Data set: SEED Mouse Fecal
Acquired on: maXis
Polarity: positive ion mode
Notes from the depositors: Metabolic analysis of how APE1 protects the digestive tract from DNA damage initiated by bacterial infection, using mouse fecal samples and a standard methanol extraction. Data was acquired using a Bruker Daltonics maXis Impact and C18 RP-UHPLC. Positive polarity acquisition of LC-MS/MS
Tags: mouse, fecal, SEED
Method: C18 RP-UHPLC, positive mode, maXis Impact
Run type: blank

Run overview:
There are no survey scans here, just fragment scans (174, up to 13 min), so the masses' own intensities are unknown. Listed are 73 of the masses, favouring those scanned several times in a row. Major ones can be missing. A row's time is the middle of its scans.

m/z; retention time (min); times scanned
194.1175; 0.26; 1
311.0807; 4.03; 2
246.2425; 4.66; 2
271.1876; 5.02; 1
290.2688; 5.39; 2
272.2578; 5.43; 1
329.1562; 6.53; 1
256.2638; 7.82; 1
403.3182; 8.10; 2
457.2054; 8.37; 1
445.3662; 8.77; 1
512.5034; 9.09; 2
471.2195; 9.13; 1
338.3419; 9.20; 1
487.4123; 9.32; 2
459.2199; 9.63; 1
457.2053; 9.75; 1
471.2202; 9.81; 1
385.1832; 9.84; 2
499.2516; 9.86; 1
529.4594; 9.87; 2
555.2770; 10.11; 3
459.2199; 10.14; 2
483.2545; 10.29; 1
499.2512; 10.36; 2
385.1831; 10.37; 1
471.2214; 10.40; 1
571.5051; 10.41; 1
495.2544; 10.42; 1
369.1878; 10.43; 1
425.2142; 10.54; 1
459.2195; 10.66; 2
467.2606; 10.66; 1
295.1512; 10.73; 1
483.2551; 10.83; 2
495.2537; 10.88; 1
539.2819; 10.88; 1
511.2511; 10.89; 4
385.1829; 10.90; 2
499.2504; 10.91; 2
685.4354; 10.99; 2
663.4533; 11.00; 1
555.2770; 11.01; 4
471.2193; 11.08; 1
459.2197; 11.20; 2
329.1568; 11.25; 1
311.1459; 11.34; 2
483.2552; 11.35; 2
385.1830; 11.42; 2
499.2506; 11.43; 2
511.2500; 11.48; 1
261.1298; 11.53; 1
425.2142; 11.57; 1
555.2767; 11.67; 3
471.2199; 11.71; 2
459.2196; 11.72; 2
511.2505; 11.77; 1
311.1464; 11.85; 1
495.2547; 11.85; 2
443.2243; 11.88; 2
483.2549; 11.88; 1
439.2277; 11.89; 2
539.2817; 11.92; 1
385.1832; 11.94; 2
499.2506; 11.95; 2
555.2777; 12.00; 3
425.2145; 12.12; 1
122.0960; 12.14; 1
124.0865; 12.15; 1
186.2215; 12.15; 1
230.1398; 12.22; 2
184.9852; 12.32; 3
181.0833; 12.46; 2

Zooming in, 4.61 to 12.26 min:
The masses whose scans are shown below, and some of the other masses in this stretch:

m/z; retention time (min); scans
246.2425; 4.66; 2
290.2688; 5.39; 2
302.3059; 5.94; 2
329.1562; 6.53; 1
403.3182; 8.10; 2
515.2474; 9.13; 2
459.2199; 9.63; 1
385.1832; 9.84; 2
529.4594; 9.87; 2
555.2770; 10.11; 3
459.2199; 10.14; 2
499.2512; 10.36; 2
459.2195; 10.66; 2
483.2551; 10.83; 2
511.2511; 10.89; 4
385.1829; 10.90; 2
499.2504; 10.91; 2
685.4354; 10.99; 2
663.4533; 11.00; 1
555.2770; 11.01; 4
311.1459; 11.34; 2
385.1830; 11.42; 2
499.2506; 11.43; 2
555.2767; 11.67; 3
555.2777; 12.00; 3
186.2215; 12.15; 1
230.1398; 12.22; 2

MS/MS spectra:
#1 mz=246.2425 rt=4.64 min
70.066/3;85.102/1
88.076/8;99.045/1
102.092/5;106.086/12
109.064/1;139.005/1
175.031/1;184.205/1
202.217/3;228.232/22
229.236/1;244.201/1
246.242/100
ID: The ion is C14H32NO2+.
Peaks:
  246.242: C14H32NO2+ precursor
  228.232: C14H30NO+
  202.217: C12H28NO+
  184.205: C12H26N+
  85.102: C6H13+

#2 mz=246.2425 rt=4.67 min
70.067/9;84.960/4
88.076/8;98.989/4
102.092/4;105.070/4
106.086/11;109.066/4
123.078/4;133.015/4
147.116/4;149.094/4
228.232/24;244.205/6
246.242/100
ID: The ion is C14H32NO2+.
Peaks:
  246.242: C14H32NO2+ precursor
  228.232: C14H30NO+

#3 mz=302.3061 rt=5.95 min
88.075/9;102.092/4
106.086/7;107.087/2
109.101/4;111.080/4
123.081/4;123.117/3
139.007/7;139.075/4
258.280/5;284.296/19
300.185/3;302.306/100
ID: The ion is C18H40NO2+.
Peaks:
  302.306: C18H40NO2+ precursor
  284.296: C18H38NO+
  258.280: C16H36NO+
  123.117: C9H15+
  111.080: C7H11O+
  109.101: C8H13+

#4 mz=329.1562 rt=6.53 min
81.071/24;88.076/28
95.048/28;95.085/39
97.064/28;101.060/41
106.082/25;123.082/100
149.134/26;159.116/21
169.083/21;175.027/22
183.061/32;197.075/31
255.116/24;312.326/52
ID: Ion formula probably C14H26NaO7+. The call may need more than this one scan.
Peaks:
  169.083: C7H14NaO3+
  159.116: C12H15+
  101.060: C5H9O2+
  95.085: C7H11+
  81.071: C6H9+

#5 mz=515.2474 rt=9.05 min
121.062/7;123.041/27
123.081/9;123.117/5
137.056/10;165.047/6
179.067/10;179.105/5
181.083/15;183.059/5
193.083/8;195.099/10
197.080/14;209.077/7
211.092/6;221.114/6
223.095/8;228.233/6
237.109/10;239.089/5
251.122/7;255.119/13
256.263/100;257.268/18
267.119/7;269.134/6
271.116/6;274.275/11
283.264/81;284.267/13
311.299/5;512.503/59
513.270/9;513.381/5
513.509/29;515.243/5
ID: Ion formula probably C21H35N6O9+. The call may need more than this one scan.

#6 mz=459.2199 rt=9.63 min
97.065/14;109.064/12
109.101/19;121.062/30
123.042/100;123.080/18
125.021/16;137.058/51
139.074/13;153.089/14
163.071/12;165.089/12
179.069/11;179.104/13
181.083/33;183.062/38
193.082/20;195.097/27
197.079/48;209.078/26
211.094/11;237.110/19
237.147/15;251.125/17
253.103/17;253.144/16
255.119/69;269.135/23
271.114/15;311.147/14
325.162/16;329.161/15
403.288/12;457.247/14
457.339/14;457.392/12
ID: Formula candidates: C20H36NaO10+ 0.14. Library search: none.

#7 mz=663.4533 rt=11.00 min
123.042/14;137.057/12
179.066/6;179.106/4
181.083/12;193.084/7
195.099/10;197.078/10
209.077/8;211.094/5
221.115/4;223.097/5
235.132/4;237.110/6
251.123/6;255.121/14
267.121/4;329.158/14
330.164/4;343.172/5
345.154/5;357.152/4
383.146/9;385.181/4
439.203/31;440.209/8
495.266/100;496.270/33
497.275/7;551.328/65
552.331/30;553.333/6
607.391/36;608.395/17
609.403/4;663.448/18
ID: C42H63O4P, [M+H]+: Tris(2,4-di-tert-butylphenyl)phosphate or an isomer (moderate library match). CC(C)(C)c1ccc(OP(=O)(Oc2ccc(C(C)(C)C)cc2C(C)(C)C)Oc2ccc(C(C)(C)C)cc2C(C)(C)C)c(C(C)(C)C)c1.
Peaks:
  663.448: C42H64O4P+ precursor
  609.403: C38H58O4P+
  607.391: C38H56O4P+
  551.328: C34H48O4P+
  495.266: C30H40O4P+
  439.203: C26H32O4P+

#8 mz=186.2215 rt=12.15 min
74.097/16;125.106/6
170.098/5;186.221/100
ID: The ion is C12H28N+. Likely class: Organonitrogen compounds.
Peaks:
  186.221: C12H28N+ precursor
  74.097: C4H12N+

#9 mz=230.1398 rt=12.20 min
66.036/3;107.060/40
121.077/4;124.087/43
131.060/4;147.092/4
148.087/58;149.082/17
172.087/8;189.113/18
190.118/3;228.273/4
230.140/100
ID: The ion is C12H16N5+. Likely class: Diazines.
Peaks:
  230.140: C12H16N5+ precursor
  189.113: C10H13N4+
  172.087: C10H10N3+
  149.082: C7H9N4+
  148.087: C8H10N3+
  147.092: C9H11N2+
  131.060: C8H7N2+
  124.087: C6H10N3+
  121.077: C7H9N2+
  107.060: C6H7N2+

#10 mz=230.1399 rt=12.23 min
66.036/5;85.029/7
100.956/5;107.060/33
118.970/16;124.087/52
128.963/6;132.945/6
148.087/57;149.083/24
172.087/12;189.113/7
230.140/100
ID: The ion is C12H16N5+. Likely class: Diazines.
Peaks:
  230.140: C12H16N5+ precursor
  189.113: C10H13N4+
  172.087: C10H10N3+
  149.083: C7H9N4+
  148.087: C8H10N3+
  124.087: C6H10N3+
  107.060: C6H7N2+
  66.036: C4H4N+

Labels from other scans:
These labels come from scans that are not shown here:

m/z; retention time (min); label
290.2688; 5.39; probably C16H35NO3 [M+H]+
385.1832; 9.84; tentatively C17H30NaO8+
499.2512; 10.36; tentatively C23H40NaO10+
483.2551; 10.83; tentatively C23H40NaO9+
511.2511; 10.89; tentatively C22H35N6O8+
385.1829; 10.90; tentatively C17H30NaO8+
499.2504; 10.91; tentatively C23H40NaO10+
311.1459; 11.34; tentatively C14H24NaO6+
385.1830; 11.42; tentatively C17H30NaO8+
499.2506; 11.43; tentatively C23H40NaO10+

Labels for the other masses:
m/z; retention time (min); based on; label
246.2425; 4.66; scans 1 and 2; C14H32NO2+
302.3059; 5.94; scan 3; C18H40NO2+
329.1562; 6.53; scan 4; tentatively C14H26NaO7+
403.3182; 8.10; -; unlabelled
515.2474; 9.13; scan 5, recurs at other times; tentatively C21H35N6O9+ (perhaps background, or a peak's tail)
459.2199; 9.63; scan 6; unlabelled
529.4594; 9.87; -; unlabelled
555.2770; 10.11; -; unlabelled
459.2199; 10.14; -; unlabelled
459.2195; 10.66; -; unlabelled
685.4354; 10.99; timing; probably [M+Na]+ of the molecule that gives 663.4533 (tentatively Tris(2,4-di-tert-butylphenyl)phosphate or an isomer), usually a lab contaminant
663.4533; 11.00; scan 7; tentatively Tris(2,4-di-tert-butylphenyl)phosphate or an isomer, C42H63O4P [M+H]+, usually a lab contaminant
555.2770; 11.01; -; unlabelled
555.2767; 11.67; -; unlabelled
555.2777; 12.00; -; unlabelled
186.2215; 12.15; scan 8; C12H28N+
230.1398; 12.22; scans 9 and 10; C12H16N5+

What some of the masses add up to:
- At 11.00 min, 2 masses probably come from one molecule, tentatively Tris(2,4-di-tert-butylphenyl)phosphate or an isomer (C42H63O4P), usually a lab contaminant: 663.4533 [M+H]+ and 685.4354 [M+Na]+.